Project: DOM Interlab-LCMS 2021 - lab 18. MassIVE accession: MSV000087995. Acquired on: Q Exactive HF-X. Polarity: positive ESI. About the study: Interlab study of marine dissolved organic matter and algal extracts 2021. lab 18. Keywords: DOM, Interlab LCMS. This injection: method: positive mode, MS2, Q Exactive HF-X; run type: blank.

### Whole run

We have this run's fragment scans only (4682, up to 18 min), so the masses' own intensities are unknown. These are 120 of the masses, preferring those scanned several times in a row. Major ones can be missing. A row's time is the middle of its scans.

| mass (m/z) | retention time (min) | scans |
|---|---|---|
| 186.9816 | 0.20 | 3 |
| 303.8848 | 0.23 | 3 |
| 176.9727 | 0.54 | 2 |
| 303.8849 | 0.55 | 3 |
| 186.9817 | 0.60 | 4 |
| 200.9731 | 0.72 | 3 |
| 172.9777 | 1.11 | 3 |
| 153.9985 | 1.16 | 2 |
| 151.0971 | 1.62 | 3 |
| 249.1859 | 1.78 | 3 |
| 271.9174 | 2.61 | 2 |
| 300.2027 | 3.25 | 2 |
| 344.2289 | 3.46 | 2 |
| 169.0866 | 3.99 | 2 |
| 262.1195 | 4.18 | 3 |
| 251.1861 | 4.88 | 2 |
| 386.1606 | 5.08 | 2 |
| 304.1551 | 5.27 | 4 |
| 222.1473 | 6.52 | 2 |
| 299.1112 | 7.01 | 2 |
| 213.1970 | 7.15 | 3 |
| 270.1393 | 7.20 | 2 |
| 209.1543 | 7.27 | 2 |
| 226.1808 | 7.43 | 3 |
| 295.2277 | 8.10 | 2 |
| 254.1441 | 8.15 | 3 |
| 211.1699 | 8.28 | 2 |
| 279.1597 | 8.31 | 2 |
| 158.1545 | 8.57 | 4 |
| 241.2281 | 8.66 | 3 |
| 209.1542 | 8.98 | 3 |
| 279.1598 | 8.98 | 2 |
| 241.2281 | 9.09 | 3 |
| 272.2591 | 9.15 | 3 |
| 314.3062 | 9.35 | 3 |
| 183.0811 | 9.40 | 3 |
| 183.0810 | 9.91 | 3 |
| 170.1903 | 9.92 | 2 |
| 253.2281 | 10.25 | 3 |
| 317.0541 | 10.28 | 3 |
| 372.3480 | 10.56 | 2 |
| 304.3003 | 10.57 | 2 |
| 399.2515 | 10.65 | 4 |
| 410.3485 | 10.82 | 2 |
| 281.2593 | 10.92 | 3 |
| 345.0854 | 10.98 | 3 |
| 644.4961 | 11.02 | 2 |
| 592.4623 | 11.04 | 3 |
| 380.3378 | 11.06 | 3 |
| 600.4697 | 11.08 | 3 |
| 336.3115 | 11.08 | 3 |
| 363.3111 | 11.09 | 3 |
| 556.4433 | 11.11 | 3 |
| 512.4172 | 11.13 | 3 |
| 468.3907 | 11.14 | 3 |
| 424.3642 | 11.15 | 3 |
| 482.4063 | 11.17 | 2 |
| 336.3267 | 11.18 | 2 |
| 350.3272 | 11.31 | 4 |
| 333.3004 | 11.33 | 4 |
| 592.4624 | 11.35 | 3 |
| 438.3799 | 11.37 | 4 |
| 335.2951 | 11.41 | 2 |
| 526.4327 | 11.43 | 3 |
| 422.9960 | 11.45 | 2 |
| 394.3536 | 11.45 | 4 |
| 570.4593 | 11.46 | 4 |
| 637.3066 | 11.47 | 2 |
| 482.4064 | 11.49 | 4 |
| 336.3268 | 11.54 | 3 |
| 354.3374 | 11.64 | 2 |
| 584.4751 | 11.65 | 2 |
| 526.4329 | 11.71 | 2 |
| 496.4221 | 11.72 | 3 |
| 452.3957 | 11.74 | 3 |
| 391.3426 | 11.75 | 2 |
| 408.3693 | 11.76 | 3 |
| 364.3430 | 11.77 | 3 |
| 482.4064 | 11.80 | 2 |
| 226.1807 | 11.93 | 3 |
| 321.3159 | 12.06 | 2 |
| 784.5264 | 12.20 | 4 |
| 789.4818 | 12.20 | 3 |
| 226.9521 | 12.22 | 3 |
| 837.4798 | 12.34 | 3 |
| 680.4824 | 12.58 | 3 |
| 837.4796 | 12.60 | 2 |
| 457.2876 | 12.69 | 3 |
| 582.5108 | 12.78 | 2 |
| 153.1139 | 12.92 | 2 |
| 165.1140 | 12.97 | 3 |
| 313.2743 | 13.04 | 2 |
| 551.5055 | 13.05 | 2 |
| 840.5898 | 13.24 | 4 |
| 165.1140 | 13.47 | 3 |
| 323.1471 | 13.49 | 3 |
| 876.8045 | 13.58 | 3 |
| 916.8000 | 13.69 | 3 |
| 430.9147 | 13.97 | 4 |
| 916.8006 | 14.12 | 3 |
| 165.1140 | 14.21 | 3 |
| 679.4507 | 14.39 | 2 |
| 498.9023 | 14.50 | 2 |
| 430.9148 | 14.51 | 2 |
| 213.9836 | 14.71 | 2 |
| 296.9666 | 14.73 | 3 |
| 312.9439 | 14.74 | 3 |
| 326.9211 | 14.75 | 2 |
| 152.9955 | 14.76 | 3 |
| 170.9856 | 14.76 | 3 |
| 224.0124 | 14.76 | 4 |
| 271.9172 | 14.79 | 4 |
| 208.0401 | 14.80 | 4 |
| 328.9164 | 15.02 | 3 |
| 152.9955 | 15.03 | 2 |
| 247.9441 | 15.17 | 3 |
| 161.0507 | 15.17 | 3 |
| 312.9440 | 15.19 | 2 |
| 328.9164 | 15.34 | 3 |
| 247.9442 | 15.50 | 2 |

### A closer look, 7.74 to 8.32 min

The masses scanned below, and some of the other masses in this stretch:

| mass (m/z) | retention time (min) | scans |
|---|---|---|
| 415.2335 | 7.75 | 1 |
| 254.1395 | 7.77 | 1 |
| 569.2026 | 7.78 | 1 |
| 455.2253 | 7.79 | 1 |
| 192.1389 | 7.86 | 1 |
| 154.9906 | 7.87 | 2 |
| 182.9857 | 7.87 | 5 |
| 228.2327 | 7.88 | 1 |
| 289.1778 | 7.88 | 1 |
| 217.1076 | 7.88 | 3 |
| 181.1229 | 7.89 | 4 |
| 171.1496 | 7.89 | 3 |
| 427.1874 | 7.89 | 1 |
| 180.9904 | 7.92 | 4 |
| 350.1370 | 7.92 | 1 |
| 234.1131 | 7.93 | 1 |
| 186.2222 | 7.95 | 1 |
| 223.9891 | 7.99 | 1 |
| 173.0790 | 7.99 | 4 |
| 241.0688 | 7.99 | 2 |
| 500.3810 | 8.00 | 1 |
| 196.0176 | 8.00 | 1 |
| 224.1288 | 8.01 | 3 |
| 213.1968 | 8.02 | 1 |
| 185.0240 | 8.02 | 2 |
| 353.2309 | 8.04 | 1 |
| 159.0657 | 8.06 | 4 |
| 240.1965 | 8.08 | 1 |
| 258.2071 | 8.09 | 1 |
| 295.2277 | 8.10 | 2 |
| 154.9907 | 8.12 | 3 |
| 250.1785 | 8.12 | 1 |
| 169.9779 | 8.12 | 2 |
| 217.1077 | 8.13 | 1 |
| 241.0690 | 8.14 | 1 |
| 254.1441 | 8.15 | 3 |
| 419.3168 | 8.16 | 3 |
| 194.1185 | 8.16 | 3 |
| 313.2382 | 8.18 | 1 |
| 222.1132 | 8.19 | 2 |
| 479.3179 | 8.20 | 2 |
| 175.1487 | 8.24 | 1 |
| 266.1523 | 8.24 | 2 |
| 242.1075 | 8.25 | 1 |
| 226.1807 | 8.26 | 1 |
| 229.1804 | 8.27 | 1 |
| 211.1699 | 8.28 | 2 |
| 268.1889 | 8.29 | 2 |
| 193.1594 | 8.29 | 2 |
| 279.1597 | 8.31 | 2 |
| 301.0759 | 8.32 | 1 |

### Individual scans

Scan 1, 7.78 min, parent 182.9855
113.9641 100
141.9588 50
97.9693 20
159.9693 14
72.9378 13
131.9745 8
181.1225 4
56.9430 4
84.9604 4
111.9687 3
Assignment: Reads as inorganic or metal-containing ion. Confidence 0.80.

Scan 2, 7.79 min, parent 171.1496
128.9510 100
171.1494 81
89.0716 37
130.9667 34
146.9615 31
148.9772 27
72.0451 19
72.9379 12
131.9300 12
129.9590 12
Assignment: Ion formula probably C9H19N2O+. This spectrum alone may not be enough to confirm it. Some main peaks are unassigned, so the spectrum may be mixed.

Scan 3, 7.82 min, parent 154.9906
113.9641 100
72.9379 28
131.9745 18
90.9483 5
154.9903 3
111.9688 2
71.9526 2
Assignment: Reads as inorganic or metal-containing ion. Confidence 0.80.

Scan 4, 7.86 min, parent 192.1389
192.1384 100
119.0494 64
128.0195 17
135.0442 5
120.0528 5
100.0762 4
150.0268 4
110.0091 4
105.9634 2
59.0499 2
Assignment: Composition C12H18NO+; not identified further. Confidence 1.00. Likely class: Benzene and substituted derivatives.
Assigned peaks: 192.1384 C12H18NO+ (precursor) | 119.0494 C8H7O+ loss of C4H11N | 100.0762 C5H10NO+ loss of C7H8

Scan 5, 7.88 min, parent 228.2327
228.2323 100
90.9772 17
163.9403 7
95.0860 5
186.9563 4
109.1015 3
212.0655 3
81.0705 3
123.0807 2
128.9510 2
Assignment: Ion formula probably C14H30NO+.

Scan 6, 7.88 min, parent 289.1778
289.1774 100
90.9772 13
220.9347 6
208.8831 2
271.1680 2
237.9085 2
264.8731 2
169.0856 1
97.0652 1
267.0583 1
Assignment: Ion formula probably C14H21N6O+. This spectrum alone may not be enough to confirm it.

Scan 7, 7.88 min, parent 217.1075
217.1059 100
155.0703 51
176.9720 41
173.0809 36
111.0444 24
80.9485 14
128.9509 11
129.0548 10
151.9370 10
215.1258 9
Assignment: By mass alone: 129.0548 C6H9O3+, 111.0444 C6H7O2+. Formula: undetermined. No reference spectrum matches.

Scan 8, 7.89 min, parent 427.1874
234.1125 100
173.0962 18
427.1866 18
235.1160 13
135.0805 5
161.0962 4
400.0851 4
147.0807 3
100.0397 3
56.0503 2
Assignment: [M+H]+ of C23H26N2O6, probably CC(C)(c1ccc(OCC2CNC(=O)O2)cc1)c1ccc(OCC2CNC(=O)O2)cc1. Confidence 0.72.
Assigned peaks: 427.1866 C23H27N2O6+ (precursor) | 234.1125 C13H16NO3+ (piece *C(C)(C)c1ccc(OCC2CNC(=O)O2)cc1) | 173.0962 C12H13O+ | 161.0962 C11H13O+ | 135.0805 C9H11O+
Candidates for C23H26N2O6 [M+H]+, with the chance of each: CC(C)(c1ccc(OCC2CNC(=O)O2)cc1)c1ccc(OCC2CNC(=O)O2)cc1, p=0.72 | other, p=0.28

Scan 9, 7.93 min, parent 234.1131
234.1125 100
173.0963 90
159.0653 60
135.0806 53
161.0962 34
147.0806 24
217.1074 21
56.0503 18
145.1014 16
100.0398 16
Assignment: Likely formula C13H15NO3 ([M+H]+, ion C13H16NO3+). Confidence 0.90.
Assigned peaks: 234.1125 C13H16NO3+ (precursor) | 173.0963 C12H13O+ loss of CH3NO2 | 161.0962 C11H13O+ loss of C2H3NO2 | 147.0806 C10H11O+ loss of C3H5NO2 | 145.1014 C11H13+ loss of C2H3NO3 | 135.0806 C9H11O+ loss of C4H5NO2 | 100.0398 C4H6NO2+ | 56.0503 C3H6N+

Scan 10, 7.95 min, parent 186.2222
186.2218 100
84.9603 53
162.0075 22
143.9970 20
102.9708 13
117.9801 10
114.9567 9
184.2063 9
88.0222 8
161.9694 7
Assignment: Ion formula probably C12H28N+. This spectrum alone may not be enough to confirm it.

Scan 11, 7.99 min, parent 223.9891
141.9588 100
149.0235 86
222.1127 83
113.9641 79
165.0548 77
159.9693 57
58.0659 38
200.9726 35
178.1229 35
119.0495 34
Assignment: Formula: undetermined. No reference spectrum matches.

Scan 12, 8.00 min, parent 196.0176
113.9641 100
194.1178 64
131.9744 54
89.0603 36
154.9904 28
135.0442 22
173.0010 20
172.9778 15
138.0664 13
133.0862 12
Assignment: Likely iron adduct ion: FeC6H10N3O+. Confidence 0.96.

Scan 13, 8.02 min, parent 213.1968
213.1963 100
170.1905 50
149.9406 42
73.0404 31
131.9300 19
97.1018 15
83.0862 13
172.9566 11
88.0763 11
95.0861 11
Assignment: Likely formula C12H24N2O ([M+H]+, ion C12H25N2O+). Confidence 0.77.
Assigned peaks: 213.1963 C12H25N2O+ (precursor) | 170.1905 C11H24N+ loss of HNCO | 97.1018 C7H13+ | 95.0861 C7H11+ | 88.0763 C4H10NO+ | 83.0862 C6H11+ | 73.0404 C2H5N2O+
Candidates for C12H24N2O [M+H]+, with the chance of each: CCCCCCCCC=CCNC(N)=O (in silico), p=0.11 | other, p=0.89

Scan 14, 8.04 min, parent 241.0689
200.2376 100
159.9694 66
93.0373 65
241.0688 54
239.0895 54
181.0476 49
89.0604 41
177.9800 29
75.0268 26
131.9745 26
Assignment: Likely formula C9H14O6 ([M+Na]+, ion C9H14NaO6+). Some main peaks are unassigned, so the spectrum may be mixed.

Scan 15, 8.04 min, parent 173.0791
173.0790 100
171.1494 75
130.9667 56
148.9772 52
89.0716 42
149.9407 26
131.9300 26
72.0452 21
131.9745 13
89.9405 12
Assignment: Ion formula probably C6H14NaO4+. This spectrum alone may not be enough to confirm it. Some main peaks are unassigned, so the spectrum may be mixed.

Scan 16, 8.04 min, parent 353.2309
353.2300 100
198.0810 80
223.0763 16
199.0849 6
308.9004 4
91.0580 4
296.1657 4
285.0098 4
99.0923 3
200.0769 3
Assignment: Composition C18H34NaO5+; not identified further. This ion alone may not settle the call.

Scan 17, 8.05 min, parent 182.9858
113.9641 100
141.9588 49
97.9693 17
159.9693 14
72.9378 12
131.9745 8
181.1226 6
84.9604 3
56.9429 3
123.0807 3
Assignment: Reads as inorganic or metal-containing ion. Confidence 0.80.

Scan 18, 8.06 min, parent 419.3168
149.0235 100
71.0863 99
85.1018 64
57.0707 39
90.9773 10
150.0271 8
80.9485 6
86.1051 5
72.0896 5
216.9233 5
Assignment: Likely formula C26H42O4 ([M+H]+, ion C26H43O4+). Confidence 0.97. Likely class: Benzene and substituted derivatives.
Assigned peaks: 149.0235 C8H5O3+ | 85.1018 C6H13+ | 71.0863 C5H11+ | 57.0707 C4H9+

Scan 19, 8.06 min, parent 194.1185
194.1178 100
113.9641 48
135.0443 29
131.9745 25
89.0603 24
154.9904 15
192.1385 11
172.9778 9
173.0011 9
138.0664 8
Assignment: Ion formula probably C11H16NO2+. A better scan would help confirm this.

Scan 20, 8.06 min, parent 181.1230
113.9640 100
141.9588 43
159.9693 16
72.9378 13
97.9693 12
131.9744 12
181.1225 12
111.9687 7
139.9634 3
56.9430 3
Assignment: Reads as inorganic or metal-containing ion. Confidence 0.80.

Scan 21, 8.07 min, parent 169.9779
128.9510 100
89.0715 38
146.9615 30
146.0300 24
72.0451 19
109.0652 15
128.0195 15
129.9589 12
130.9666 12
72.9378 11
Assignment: Likely iron adduct ion: FeC4H6N2O2+. Confidence 0.97.

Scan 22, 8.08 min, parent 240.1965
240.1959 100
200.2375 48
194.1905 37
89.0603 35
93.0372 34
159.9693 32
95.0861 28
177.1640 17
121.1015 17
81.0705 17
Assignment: Composition C14H26NO2+; not identified further. Confidence 0.98.
Assigned peaks: 240.1959 C14H26NO2+ (precursor) | 194.1905 C13H24N+ loss of CH2O2 | 177.1640 C13H21+ loss of CH5NO2 | 121.1015 C9H13+ | 95.0861 C7H11+ | 81.0705 C6H9+

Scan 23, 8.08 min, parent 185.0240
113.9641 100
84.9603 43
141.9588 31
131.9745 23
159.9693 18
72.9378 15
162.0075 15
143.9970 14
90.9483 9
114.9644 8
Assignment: Reads as inorganic or metal-containing ion. Confidence 0.80.

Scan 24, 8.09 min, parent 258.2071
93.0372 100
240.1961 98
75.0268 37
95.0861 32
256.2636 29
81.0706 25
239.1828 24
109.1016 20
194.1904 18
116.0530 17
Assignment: Composition C14H28NO3+; not identified further. Confidence 0.99.
Assigned peaks: 240.1961 C14H26NO2+ loss of H2O | 194.1904 C13H24N+ loss of CH2O2 + H2O | 109.1016 C8H13+ | 95.0861 C7H11+ | 81.0706 C6H9+

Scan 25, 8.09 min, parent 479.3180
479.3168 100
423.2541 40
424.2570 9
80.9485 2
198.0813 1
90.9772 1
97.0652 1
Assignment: Tentative formulas, best first: C31H43O4+ 0.31. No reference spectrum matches.

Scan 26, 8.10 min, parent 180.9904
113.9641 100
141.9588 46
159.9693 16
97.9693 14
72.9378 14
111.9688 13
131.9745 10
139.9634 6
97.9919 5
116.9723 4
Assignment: Reads as inorganic or metal-containing ion. Confidence 0.80.

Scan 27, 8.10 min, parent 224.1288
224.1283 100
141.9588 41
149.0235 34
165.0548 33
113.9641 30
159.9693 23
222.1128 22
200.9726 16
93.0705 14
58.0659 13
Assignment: Ion formula probably C12H18NO3+. This spectrum alone may not be enough to confirm it.

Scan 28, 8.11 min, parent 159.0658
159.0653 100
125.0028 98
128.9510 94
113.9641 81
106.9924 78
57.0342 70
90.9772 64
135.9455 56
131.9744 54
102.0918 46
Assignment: Composition C7H11O4+; not identified further. Possibly formed in the source. Some main peaks are unassigned, so the spectrum may be mixed.

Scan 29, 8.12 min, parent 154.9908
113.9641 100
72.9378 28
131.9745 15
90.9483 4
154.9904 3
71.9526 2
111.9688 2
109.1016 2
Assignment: Reads as inorganic or metal-containing ion. Confidence 0.80.

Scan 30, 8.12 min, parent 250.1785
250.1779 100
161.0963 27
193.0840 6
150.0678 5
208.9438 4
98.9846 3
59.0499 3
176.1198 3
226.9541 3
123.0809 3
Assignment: Composition C13H25NNaO2+; not identified further. This ion alone may not settle the call.

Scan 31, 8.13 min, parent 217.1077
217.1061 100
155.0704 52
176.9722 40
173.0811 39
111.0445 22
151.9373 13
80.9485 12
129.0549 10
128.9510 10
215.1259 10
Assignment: By mass alone: 155.0704 C8H11O3+, 129.0549 C6H9O3+, 111.0445 C6H7O2+. Formula: undetermined. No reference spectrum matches.

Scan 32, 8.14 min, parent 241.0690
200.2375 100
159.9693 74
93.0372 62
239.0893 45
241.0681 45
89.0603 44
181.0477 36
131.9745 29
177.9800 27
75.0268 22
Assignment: Composition C9H14NaO6+; not identified further. Some main peaks are unassigned, so the spectrum may be mixed.

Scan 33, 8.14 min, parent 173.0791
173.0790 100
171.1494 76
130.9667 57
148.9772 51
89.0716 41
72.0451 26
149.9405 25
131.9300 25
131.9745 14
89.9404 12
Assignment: Ion formula probably C6H14NaO4+. This spectrum alone may not be enough to confirm it. Some main peaks are unassigned, so the spectrum may be mixed.

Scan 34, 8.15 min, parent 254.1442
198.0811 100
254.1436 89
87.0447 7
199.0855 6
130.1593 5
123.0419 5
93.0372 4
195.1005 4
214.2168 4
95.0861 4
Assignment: [M+H]+ of C11H19N5S; best candidate, uncertain: Irgarol, CSc1nc(NC2CC2)nc(NC(C)(C)C)n1. A better scan would help confirm this. Confidence 0.57.
Assigned peaks: 254.1436 C11H20N5S+ (precursor) | 198.0811 C7H12N5S+ loss of C4H8
Candidates for C11H19N5S [M+H]+, with the chance of each: Irgarol, CSc1nc(NC2CC2)nc(NC(C)(C)C)n1, p=0.57 | other, p=0.43

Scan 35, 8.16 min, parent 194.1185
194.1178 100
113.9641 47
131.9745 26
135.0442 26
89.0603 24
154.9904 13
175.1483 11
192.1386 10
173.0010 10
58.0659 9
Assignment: Ion formula probably C11H16NO2+.

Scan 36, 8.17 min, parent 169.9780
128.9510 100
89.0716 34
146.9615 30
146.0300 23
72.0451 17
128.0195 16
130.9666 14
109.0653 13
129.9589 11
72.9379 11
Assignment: Likely iron adduct ion: FeC4H6N2O2+. Confidence 0.97.

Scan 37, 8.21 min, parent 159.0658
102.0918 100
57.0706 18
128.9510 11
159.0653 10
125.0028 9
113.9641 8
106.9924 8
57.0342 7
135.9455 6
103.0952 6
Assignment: Composition C7H11O4+; not identified further. Possibly formed in the source.

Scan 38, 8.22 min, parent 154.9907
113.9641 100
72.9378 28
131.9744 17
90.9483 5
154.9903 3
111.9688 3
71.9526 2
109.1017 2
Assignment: Reads as inorganic or metal-containing ion. Confidence 0.80.

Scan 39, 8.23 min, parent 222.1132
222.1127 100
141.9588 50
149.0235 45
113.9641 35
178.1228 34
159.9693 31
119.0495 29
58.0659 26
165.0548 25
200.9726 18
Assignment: Composition C12H16NO3+; not identified further. Confidence 1.00.
Assigned peaks: 222.1127 C12H16NO3+ (precursor) | 178.1228 C11H16NO+ loss of CO2 | 165.0548 C9H9O3+ loss of C3H7N | 149.0235 C8H5O3+ loss of C4H11N | 119.0495 C8H7O+ | 58.0659 C3H8N+
Candidates for C12H16NO3 [M]+, with the chance of each: C[N+](C)(C)CC(=O)c1ccc(C(=O)O)cc1 (in silico), p=0.10 | [2-(1,3-benzodioxol-5-yl)-2-oxoethyl]-trimethylazanium, C[N+](C)(C)CC(=O)c1ccc2c(c1)OCO2, p=0.03 | other, p=0.87

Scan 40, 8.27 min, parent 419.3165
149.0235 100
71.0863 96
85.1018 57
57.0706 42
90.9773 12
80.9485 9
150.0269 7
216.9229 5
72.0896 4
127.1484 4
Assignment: Likely formula C26H42O4 ([M+H]+, ion C26H43O4+). Confidence 0.96. Likely class: Benzene and substituted derivatives.
Assigned peaks: 149.0235 C8H5O3+ | 85.1018 C6H13+ | 71.0863 C5H11+ | 57.0706 C4H9+

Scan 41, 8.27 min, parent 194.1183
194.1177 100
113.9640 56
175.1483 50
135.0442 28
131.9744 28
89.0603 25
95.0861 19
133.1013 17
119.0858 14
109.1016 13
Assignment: Composition C11H16NO2+; not identified further.

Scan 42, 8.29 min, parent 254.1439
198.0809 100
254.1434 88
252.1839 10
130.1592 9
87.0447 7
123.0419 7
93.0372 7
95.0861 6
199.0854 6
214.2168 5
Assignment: [M+H]+ of C11H19N5S; best candidate, uncertain: Irgarol, CSc1nc(NC2CC2)nc(NC(C)(C)C)n1. Confidence 0.61. Likely class: Triazines.
Assigned peaks: 254.1434 C11H20N5S+ (precursor) | 198.0809 C7H12N5S+ loss of C4H8 | 95.0861 C7H11+
Candidates for C11H19N5S [M+H]+, with the chance of each: Irgarol, CSc1nc(NC2CC2)nc(NC(C)(C)C)n1, p=0.61 | other, p=0.39

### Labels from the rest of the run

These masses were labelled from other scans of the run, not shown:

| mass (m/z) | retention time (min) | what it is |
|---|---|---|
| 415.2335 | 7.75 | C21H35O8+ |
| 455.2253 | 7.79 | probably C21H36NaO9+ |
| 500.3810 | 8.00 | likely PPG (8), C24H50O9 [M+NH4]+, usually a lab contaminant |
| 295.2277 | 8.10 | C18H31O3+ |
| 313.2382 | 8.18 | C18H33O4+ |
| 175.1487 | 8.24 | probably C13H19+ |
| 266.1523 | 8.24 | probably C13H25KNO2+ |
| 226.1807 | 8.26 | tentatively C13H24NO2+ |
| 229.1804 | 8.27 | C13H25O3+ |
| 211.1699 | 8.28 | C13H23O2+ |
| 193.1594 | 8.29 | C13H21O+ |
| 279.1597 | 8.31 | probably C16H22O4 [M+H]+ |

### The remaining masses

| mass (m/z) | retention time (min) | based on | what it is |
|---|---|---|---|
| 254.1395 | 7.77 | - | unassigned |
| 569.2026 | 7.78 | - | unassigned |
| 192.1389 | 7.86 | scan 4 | C12H18NO+ |
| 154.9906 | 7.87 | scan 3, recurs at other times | probably an inorganic or metal-containing ion (perhaps background, or a peak's tail) |
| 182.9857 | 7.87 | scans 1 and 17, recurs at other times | probably an inorganic or metal-containing ion (perhaps background, or a peak's tail) |
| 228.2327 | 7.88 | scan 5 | tentatively C14H30NO+ |
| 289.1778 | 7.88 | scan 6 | tentatively C14H21N6O+ |
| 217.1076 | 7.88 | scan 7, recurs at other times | unassigned (perhaps background, or a peak's tail) |
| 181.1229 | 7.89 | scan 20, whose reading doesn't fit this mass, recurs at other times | unassigned (perhaps background, or a peak's tail) |
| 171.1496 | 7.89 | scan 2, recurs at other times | tentatively C9H19N2O+ (the spectrum may be mixed) (perhaps background, or a peak's tail) |
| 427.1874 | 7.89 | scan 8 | likely CC(C)(c1ccc(OCC2CNC(=O)O2)cc1)c1ccc(OCC2CNC(=O)O2)cc1, C23H26N2O6 [M+H]+, usually a lab contaminant |
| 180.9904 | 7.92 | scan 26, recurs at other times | probably an inorganic or metal-containing ion (perhaps background, or a peak's tail) |
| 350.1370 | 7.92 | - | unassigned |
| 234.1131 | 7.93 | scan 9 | probably C13H15NO3 [M+H]+ |
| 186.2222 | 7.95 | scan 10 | tentatively C12H28N+ |
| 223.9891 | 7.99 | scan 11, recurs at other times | unassigned (perhaps background, or a peak's tail) |
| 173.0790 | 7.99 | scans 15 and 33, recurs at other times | tentatively C6H14NaO4+ (the spectrum may be mixed) (perhaps background, or a peak's tail) |
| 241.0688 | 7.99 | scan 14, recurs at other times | probably C9H14O6 [M+Na]+ (the spectrum may be mixed) (perhaps background, or a peak's tail) |
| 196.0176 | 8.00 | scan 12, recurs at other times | probably an iron adduct ion (perhaps background, or a peak's tail) |
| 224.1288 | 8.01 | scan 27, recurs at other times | tentatively C12H18NO3+ (perhaps background, or a peak's tail) |
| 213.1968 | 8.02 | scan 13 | probably C12H24N2O [M+H]+ |
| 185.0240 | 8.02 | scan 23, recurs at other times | probably an inorganic or metal-containing ion (perhaps background, or a peak's tail) |
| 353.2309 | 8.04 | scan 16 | probably C18H34NaO5+ |
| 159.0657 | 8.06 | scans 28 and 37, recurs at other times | probably C7H11O4+ (the spectrum may be mixed) (perhaps background, or a peak's tail) |
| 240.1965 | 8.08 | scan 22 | C14H26NO2+ |
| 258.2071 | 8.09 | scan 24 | C14H28NO3+ |
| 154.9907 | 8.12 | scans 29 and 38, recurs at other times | probably an inorganic or metal-containing ion (perhaps background, or a peak's tail) |
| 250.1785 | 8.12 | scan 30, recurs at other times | probably C13H25NNaO2+ (perhaps background, or a peak's tail) |
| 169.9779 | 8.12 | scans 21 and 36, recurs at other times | probably an iron adduct ion (perhaps background, or a peak's tail) |
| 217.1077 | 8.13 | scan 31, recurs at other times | unassigned (perhaps background, or a peak's tail) |
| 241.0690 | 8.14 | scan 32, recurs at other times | probably C9H14NaO6+ (the spectrum may be mixed) (perhaps background, or a peak's tail) |
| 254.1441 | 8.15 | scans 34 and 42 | tentatively Irgarol, C11H19N5S [M+H]+ |
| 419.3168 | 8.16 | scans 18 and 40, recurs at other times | probably C26H42O4 [M+H]+ (perhaps background, or a peak's tail) |
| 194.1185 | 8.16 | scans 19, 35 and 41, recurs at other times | tentatively C11H16NO2+ (perhaps background, or a peak's tail) |
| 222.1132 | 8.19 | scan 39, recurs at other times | C12H16NO3+ (perhaps background, or a peak's tail) |
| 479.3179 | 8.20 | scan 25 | unassigned |
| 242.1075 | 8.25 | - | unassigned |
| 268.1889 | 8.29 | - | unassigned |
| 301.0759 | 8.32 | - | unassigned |